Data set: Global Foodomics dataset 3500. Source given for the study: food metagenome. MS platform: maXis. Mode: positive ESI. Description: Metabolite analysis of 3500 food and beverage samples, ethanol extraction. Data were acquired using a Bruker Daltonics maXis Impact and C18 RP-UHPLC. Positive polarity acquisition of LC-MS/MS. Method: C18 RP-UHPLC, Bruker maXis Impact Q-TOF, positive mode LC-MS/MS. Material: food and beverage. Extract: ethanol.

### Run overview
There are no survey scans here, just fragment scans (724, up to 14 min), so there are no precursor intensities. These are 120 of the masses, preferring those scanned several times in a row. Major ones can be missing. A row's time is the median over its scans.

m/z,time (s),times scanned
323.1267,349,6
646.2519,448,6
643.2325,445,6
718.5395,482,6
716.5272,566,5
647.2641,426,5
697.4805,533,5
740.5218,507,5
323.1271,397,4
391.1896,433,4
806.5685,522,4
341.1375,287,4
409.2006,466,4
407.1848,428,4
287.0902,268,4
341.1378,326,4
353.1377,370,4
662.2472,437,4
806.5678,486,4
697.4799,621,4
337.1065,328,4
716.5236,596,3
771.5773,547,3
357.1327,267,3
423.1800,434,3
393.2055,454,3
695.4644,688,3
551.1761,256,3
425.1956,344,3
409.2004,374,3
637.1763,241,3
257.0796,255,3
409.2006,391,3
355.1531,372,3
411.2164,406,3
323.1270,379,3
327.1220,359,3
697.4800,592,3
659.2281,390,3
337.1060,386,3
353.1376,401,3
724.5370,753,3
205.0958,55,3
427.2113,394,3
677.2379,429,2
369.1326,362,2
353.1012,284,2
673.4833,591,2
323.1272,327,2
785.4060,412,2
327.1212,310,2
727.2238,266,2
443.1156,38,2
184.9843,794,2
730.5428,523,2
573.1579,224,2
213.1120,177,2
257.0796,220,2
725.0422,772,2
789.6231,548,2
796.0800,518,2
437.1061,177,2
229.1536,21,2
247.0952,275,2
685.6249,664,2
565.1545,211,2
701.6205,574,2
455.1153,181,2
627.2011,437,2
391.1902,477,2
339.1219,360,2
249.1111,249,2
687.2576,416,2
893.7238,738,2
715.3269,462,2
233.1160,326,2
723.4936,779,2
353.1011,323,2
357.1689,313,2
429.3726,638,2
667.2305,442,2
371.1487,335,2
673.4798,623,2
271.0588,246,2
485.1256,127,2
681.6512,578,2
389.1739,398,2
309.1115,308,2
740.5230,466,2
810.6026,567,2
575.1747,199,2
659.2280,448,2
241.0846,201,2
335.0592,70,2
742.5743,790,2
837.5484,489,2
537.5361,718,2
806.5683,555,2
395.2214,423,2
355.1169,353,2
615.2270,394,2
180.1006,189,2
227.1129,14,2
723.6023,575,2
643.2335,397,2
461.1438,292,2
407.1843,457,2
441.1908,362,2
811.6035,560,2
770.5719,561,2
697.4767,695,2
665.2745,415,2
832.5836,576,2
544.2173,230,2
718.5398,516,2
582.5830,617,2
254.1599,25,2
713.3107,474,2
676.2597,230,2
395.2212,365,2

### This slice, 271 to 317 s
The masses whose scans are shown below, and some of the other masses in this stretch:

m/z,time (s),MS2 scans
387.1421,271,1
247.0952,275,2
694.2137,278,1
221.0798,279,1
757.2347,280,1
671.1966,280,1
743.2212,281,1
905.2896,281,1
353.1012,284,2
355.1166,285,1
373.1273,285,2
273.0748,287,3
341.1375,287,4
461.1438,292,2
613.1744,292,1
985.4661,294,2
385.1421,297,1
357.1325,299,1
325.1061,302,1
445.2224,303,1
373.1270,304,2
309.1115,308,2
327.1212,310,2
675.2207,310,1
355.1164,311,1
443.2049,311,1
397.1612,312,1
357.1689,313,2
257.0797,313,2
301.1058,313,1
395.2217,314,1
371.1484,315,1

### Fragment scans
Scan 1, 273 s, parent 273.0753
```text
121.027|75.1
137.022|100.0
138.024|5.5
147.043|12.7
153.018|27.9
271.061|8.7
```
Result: C15H13O5+; most likely C15H12O5 as [M+H]+. No structure assigned.
Fragment ions:
121.027: C7H5O2+ (C8H8O3 lost)
137.022: C7H5O3+ (C8H8O2 lost)
147.043: C9H7O2+ (C6H6O3 lost)
153.018: C7H5O4+ (C8H8O lost)
Possible structures for C15H12O5 [M+H]+ (probability):
Garbanzol, O=C1c2ccc(O)cc2OC(c2ccc(O)cc2)C1O 0.18
other 0.82

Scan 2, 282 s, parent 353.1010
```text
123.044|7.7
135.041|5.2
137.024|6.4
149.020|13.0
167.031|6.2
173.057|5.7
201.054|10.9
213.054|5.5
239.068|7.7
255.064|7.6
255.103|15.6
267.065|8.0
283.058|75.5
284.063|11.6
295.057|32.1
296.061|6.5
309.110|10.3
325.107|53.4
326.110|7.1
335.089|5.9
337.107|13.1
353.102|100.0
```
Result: C20H17O6+; most likely C20H16O6 as [M+H]+. No structure assigned.
Fragment ions:
123.044: C7H7O2+
167.031: C8H7O4+ (C12H10O2 lost)
173.057: C11H9O2+ (C9H8O4 lost)
201.054: C12H9O3+ (C8H8O3 lost)
213.054: C13H9O3+ (C7H8O3 lost)
239.068: C15H11O3+ (C5H6O3 lost)
255.064: C15H11O4+ (C5H6O2 lost)
267.065: C16H11O4+ (C4H6O2 lost)
283.058: C16H11O5+ (C4H6O lost)
295.057: C17H11O5+ (C3H6O lost)
309.110: C19H17O4+ (CO2 lost)
325.107: C19H17O5+ (CO lost)
335.089: C20H15O5+ (H2O lost)
353.102: precursor
Possible structures for C20H16O6 [M+H]+ (probability):
Lupinisoflavone A, C=C(C)C1Cc2c(cc3occ(-c4ccc(O)cc4O)c(=O)c3c2O)O1 0.07
CC1(CO)C=Cc2c(cc3occ(-c4ccc(O)cc4)c(=O)c3c2O)O1 0.06
other 0.87

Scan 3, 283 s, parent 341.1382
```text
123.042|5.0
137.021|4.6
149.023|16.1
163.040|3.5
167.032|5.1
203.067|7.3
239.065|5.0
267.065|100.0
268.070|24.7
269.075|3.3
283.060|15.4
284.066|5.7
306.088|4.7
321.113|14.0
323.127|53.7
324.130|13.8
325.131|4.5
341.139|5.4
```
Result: C20H21O5+; most likely C20H20O5 as [M+H]+. No structure assigned.
Fragment ions:
123.042: C7H7O2+
149.023: C8H5O3+ (C12H16O2 lost)
167.032: C8H7O4+ (C12H14O lost)
203.067: C12H11O3+ (C8H10O2 lost)
267.065: C16H11O4+ (C4H10O lost)
323.127: C20H19O4+ (H2O lost)
341.139: precursor

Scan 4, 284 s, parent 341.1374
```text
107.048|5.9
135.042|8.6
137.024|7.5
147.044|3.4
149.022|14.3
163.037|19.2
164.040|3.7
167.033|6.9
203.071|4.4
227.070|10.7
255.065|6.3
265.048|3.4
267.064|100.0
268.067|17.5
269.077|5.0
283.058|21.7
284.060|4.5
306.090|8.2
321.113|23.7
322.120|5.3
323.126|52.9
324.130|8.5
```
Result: C20H21O5+; most likely C20H20O5 as [M+H]+. No structure assigned.
Fragment ions:
107.048: C7H7O+
135.042: C8H7O2+
149.022: C8H5O3+ (C12H16O2 lost)
163.037: C9H7O3+ (C11H14O2 lost)
167.033: C8H7O4+ (C12H14O lost)
227.070: C14H11O3+ (C6H10O2 lost)
255.065: C15H11O4+ (C5H10O lost)
267.064: C16H11O4+ (C4H10O lost)
269.077: C16H13O4+ (C4H8O lost)
283.058: C16H11O5+ (C4H10 lost)
323.126: C20H19O4+ (H2O lost)

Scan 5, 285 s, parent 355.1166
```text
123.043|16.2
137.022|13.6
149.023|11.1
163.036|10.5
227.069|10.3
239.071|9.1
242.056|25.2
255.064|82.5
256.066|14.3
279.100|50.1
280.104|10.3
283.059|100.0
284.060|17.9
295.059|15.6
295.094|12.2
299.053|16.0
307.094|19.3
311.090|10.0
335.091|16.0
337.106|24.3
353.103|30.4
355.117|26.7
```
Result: C20H19O6+; most likely C20H18O6 as [M+H]+. No structure assigned.
Fragment ions:
123.043: C7H7O2+
137.022: C7H5O3+
149.023: C8H5O3+
163.036: C9H7O3+ (C11H12O3 lost)
227.069: C14H11O3+ (C6H8O3 lost)
255.064: C15H11O4+ (C5H8O2 lost)
279.100: C18H15O3+ (C2H4O3 lost)
283.059: C16H11O5+ (C4H8O lost)
295.059: C17H11O5+ (C3H8O lost)
295.094: C18H15O4+ (C2H4O2 lost)
299.053: C16H11O6+ (C4H8 lost)
307.094: C19H15O4+ (CH4O2 lost)
311.090: C18H15O5+ (C2H4O lost)
337.106: C20H17O5+ (H2O lost)
355.117: precursor

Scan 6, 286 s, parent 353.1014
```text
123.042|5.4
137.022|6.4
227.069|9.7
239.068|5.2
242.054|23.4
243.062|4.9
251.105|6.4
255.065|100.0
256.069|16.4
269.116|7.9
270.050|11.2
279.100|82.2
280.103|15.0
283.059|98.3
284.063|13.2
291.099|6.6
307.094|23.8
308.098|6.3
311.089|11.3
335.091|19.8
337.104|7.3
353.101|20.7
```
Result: The ion is C20H17O6+.
Fragment ions:
123.042: C7H7O2+
137.022: C7H5O3+
227.069: C14H11O3+ (C6H6O3 lost)
239.068: C15H11O3+ (C5H6O3 lost)
243.062: C14H11O4+ (C6H6O2 lost)
251.105: C17H15O2+ (C3H2O4 lost)
255.065: C15H11O4+ (C5H6O2 lost)
269.116: C17H17O3+ (C3O3 lost)
279.100: C18H15O3+ (C2H2O3 lost)
283.059: C16H11O5+ (C4H6O lost)
291.099: C19H15O3+ (CH2O3 lost)
307.094: C19H15O4+ (CH2O2 lost)
311.089: C18H15O5+ (C2H2O lost)
335.091: C20H15O5+ (H2O lost)
353.101: precursor

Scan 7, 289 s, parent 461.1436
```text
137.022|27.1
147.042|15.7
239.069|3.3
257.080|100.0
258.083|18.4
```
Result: Ion formula probably C23H25O10+.
Fragment ions:
137.022: C7H5O3+
147.042: C9H7O2+
257.080: C15H13O4+

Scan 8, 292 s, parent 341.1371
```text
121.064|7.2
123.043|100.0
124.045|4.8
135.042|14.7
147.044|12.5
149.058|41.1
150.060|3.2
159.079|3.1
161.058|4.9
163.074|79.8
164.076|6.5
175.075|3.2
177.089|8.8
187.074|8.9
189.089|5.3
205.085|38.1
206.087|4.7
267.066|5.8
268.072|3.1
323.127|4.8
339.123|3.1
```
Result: C20H21O5+; most likely C20H20O5 as [M+H]+. No structure assigned. Likely class: Isoflavonoids.
Fragment ions:
121.064: C8H9O+
123.043: C7H7O2+
135.042: C8H7O2+
147.044: C9H7O2+ (C11H14O3 lost)
149.058: C9H9O2+ (C11H12O3 lost)
161.058: C10H9O2+ (C10H12O3 lost)
163.074: C10H11O2+ (C10H10O3 lost)
177.089: C11H13O2+ (C9H8O3 lost)
187.074: C12H11O2+ (C8H10O3 lost)
189.089: C12H13O2+ (C8H8O3 lost)
205.085: C12H13O3+ (C8H8O2 lost)
323.127: C20H19O4+ (H2O lost)

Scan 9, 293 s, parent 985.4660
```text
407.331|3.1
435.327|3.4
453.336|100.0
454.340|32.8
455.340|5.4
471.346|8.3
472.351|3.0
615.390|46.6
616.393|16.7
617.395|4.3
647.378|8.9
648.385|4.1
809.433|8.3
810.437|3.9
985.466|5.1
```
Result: [M+H]+ of C48H72O21; a weak lead is CC1(C(=O)OC2OC(CO)C(O)C(O)C2O)CCC2(C)CCC3(C)C(=CC(=O)C4C5(C)CCC(OC6OC(C(=O)O)C(O)C(O)C6OC6OC(C(=O)O)C(O)C(O)C6O)C(C)(C)C5CCC43C)C2C1 or something close to it.
Fragment ions:
471.346: C30H47O4+
615.390: C29H59O13+
985.466: precursor

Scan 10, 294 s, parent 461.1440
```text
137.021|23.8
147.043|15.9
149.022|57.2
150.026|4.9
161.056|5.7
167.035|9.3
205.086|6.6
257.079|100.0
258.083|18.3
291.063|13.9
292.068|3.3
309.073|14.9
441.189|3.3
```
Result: Ion formula probably C23H25O10+.
Fragment ions:
137.021: C7H5O3+
147.043: C9H7O2+
149.022: C8H5O3+
205.086: C12H13O3+
257.079: C15H13O4+
309.073: C18H13O5+ (C5H12O5 lost)
Possible structures for C23H24O10 [M+H]+ (probability):
6''-Acetylliquiritin, CC(=O)OCC1OC(Oc2ccc(C3CC(=O)c4ccc(O)cc4O3)cc2)C(O)C(O)C1O 0.10
other 0.90

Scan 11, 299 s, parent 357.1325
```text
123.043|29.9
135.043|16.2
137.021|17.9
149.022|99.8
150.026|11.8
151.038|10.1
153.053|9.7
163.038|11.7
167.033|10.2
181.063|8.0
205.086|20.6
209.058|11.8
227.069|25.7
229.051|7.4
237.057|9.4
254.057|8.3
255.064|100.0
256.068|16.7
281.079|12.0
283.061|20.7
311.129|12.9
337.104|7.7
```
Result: C20H21O6+; most likely C20H20O6 as [M+H]+. No structure assigned.
Fragment ions:
123.043: C7H7O2+
135.043: C8H7O2+
149.022: C8H5O3+
151.038: C8H7O3+
153.053: C8H9O3+
163.038: C9H7O3+ (C11H14O3 lost)
167.033: C8H7O4+ (C12H14O2 lost)
181.063: C13H9O+ (C7H12O5 lost)
205.086: C12H13O3+ (C8H8O3 lost)
209.058: C14H9O2+ (C6H12O4 lost)
227.069: C14H11O3+ (C6H10O3 lost)
255.064: C15H11O4+ (C5H10O2 lost)
281.079: C17H13O4+ (C3H8O2 lost)

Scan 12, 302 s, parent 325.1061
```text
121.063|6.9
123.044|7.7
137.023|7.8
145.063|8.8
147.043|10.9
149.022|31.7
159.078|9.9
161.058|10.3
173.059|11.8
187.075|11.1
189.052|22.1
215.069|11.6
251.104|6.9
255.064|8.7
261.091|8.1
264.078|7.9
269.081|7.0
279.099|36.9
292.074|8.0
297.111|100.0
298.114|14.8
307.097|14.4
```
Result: The ion is C19H17O5+.
Fragment ions:
121.063: C8H9O+
123.044: C7H7O2+
137.023: C7H5O3+ (C12H12O2 lost)
145.063: C10H9O+ (C9H8O4 lost)
147.043: C9H7O2+ (C10H10O3 lost)
149.022: C8H5O3+ (C11H12O2 lost)
159.078: C11H11O+ (C8H6O4 lost)
161.058: C10H9O2+ (C9H8O3 lost)
173.059: C11H9O2+ (C8H8O3 lost)
187.075: C12H11O2+ (C7H6O3 lost)
189.052: C11H9O3+ (C8H8O2 lost)
215.069: C13H11O3+ (C6H6O2 lost)
251.104: C17H15O2+ (C2H2O3 lost)
255.064: C15H11O4+ (C4H6O lost)
261.091: C18H13O2+ (CH2O2 + H2O lost)
269.081: C16H13O4+ (C3H4O lost)
279.099: C18H15O3+ (CH2O2 lost)
297.111: C18H17O4+ (CO lost)
307.097: C19H15O4+ (H2O lost)

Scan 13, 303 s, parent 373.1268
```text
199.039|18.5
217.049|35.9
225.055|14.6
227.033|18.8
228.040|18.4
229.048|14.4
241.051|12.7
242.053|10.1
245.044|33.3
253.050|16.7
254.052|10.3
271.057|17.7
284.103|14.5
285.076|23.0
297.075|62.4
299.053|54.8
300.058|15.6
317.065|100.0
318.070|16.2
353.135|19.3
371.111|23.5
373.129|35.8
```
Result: Ion formula probably C20H21O7+.
Fragment ions:
199.039: C12H7O3+ (C8H14O4 lost)
217.049: C12H9O4+ (C8H12O3 lost)
225.055: C14H9O3+ (C6H12O4 lost)
227.033: C13H7O4+ (C7H14O3 lost)
229.048: C13H9O4+ (C7H12O3 lost)
245.044: C13H9O5+ (C7H12O2 lost)
253.050: C15H9O4+ (C5H12O3 lost)
271.057: C15H11O5+ (C5H10O2 lost)
285.076: C16H13O5+ (C4H8O2 lost)
297.075: C17H13O5+ (C3H8O2 lost)
299.053: C16H11O6+ (C4H10O lost)
317.065: C16H13O7+ (C4H8 lost)
373.129: precursor

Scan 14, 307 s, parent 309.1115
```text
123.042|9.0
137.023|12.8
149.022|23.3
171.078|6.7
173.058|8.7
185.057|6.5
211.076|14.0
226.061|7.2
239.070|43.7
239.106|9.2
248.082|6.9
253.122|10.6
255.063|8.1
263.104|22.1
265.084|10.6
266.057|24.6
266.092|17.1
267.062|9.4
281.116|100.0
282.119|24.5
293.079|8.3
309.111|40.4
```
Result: The ion is C19H17O4+.
Fragment ions:
123.042: C7H7O2+ (C12H10O2 lost)
137.023: C7H5O3+ (C12H12O lost)
149.022: C8H5O3+ (C11H12O lost)
171.078: C12H11O+ (C7H6O3 lost)
173.058: C11H9O2+ (C8H8O2 lost)
185.057: C12H9O2+ (C7H8O2 lost)
239.070: C15H11O3+ (C4H6O lost)
239.106: C16H15O2+ (C3H2O2 lost)
253.122: C17H17O2+ (C2O2 lost)
255.063: C15H11O4+ (C4H6 lost)
263.104: C18H15O2+ (CH2O2 lost)
265.084: C17H13O3+ (C2H4O lost)
281.116: C18H17O3+ (CO lost)
293.079: C18H13O4+ (CH4 lost)
309.111: precursor

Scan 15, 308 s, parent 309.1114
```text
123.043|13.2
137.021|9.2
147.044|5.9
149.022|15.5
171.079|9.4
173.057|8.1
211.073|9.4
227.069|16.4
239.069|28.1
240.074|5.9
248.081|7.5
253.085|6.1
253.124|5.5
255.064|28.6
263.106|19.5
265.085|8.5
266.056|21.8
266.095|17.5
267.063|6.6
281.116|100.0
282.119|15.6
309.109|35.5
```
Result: The ion is C19H17O4+.
Fragment ions:
123.043: C7H7O2+ (C12H10O2 lost)
137.021: C7H5O3+ (C12H12O lost)
147.044: C9H7O2+ (C10H10O2 lost)
149.022: C8H5O3+ (C11H12O lost)
171.079: C12H11O+ (C7H6O3 lost)
173.057: C11H9O2+ (C8H8O2 lost)
211.073: C14H11O2+ (C5H6O2 lost)
227.069: C14H11O3+ (C5H6O lost)
239.069: C15H11O3+ (C4H6O lost)
253.085: C16H13O3+ (C3H4O lost)
255.064: C15H11O4+ (C4H6 lost)
263.106: C18H15O2+ (CH2O2 lost)
265.085: C17H13O3+ (C2H4O lost)
267.063: C16H11O4+ (C3H6 lost)
281.116: C18H17O3+ (CO lost)
309.109: precursor

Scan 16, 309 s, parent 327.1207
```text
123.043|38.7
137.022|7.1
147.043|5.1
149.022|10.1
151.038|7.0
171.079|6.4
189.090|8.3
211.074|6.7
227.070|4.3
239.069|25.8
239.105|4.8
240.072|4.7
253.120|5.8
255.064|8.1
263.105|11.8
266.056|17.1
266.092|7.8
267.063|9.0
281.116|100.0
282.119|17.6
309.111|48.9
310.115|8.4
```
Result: The ion is C19H19O5+.
Fragment ions:
123.043: C7H7O2+
137.022: C7H5O3+ (C12H14O2 lost)
147.043: C9H7O2+ (C10H12O3 lost)
149.022: C8H5O3+ (C11H14O2 lost)
151.038: C8H7O3+ (C11H12O2 lost)
171.079: C12H11O+ (C7H8O4 lost)
189.090: C12H13O2+ (C7H6O3 lost)
211.074: C14H11O2+ (C5H8O3 lost)
227.070: C14H11O3+ (C5H8O2 lost)
239.069: C15H11O3+ (C4H8O2 lost)
239.105: C16H15O2+ (C3H4O3 lost)
253.120: C17H17O2+ (C2H2O3 lost)
255.064: C15H11O4+ (C4H8O lost)
263.105: C18H15O2+ (CH2O2 + H2O lost)
267.063: C16H11O4+ (C3H8O lost)
281.116: C18H17O3+ (CH2O2 lost)
309.111: C19H17O4+ (H2O lost)

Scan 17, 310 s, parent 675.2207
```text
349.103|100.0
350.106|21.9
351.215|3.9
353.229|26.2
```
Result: Candidate ion formulas, none certain: C40H35O10+, score 0.17. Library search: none.

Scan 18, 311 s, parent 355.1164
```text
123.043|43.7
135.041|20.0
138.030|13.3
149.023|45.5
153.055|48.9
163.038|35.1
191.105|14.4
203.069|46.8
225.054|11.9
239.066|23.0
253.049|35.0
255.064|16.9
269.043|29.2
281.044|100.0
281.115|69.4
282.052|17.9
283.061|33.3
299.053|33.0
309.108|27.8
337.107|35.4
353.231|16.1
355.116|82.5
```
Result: C20H19O6+; most likely C20H18O6 as [M+H]+. No structure assigned.
Fragment ions:
123.043: C7H7O2+
149.023: C8H5O3+
153.055: C8H9O3+
163.038: C9H7O3+ (C11H12O3 lost)
191.105: C12H15O2+ (C8H4O4 lost)
203.069: C12H11O3+ (C8H8O3 lost)
225.054: C14H9O3+ (C6H10O3 lost)
239.066: C15H11O3+ (C5H8O3 lost)
253.049: C15H9O4+ (C5H10O2 lost)
255.064: C15H11O4+ (C5H8O2 lost)
269.043: C15H9O5+ (C5H10O lost)
281.044: C16H9O5+ (C4H10O lost)
281.115: C18H17O3+ (C2H2O3 lost)
299.053: C16H11O6+ (C4H8 lost)
309.108: C19H17O4+ (CH2O2 lost)
337.107: C20H17O5+ (H2O lost)
355.116: precursor

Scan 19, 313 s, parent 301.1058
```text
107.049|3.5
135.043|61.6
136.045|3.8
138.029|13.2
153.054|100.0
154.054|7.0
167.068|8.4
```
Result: Ion formula probably C17H17O5+.
Fragment ions:
135.043: C8H7O2+ (C9H10O3 lost)
153.054: C8H9O3+ (C9H8O2 lost)
167.068: C9H11O3+ (C8H6O2 lost)

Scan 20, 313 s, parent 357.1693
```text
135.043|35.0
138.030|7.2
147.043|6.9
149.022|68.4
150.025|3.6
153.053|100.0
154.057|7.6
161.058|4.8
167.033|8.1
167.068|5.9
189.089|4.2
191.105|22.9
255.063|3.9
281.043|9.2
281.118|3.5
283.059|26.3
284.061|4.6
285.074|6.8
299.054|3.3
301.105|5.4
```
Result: C21H25O5+; most likely C21H24O5 as [M+H]+. No structure assigned. Likely class: Isoflavonoids.
Fragment ions:
135.043: C8H7O2+
147.043: C9H7O2+
149.022: C8H5O3+
153.053: C8H9O3+
161.058: C10H9O2+ (C11H16O3 lost)
167.033: C8H7O4+ (C13H18O lost)
167.068: C9H11O3+ (C12H14O2 lost)
189.089: C12H13O2+ (C9H12O3 lost)
191.105: C12H15O2+ (C9H10O3 lost)
285.074: C16H13O5+ (C5H12 lost)
301.105: C17H17O5+ (C4H8 lost)
Possible structures for C21H24O5 [M+H]+ (probability):
Lespecyrtin D1, COc1cc(C2COc3cc(O)c(CC=C(C)C)cc3C2)c(O)cc1O 0.06
COc1ccc(C2COc3c(ccc(O)c3CC=C(C)C)C2)c(O)c1O 0.06
other 0.88

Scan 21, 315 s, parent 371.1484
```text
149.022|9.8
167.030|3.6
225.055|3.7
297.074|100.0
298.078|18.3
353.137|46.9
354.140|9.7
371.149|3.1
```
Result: Ion formula probably C21H23O6+.
Fragment ions:
149.022: C8H5O3+
297.074: C17H13O5+ (C4H10O lost)
353.137: C21H21O5+ (H2O lost)
371.149: precursor

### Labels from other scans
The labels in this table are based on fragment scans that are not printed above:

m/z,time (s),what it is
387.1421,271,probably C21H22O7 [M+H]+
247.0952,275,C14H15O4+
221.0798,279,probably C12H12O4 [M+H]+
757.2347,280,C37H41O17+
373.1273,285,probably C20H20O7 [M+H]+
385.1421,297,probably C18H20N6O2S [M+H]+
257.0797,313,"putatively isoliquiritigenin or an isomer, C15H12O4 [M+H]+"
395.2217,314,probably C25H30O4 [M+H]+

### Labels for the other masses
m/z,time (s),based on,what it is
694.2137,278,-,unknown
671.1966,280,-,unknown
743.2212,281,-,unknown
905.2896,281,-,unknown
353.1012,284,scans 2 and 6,probably C20H16O6 [M+H]+
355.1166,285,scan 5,probably C20H18O6 [M+H]+
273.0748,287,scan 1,probably C15H12O5 [M+H]+
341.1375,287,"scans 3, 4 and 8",probably C20H20O5 [M+H]+
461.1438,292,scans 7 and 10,tentatively C23H25O10+
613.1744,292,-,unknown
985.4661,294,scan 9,"tentatively CC1(C(=O)OC2OC(CO)C(O)C(O)C2O)CCC2(C)CCC3(C)C(=CC(=O)C4C5(C)CCC(OC6OC(C(=O)O)C(O)C(O)C6OC6OC(C(=O)O)C(O)C(O)C6O)C(C)(C)C5CCC43C)C2C1 or an isomer, C48H72O21 [M+H]+"
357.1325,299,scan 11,probably C20H20O6 [M+H]+
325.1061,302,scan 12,C19H17O5+
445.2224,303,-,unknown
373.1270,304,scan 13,tentatively C20H21O7+
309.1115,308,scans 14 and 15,C19H17O4+
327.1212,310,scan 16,C19H19O5+
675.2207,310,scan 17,unknown
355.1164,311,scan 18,probably C20H18O6 [M+H]+
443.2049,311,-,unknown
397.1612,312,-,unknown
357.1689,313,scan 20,probably C21H24O5 [M+H]+
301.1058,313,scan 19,tentatively C17H17O5+
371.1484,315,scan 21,tentatively C21H23O6+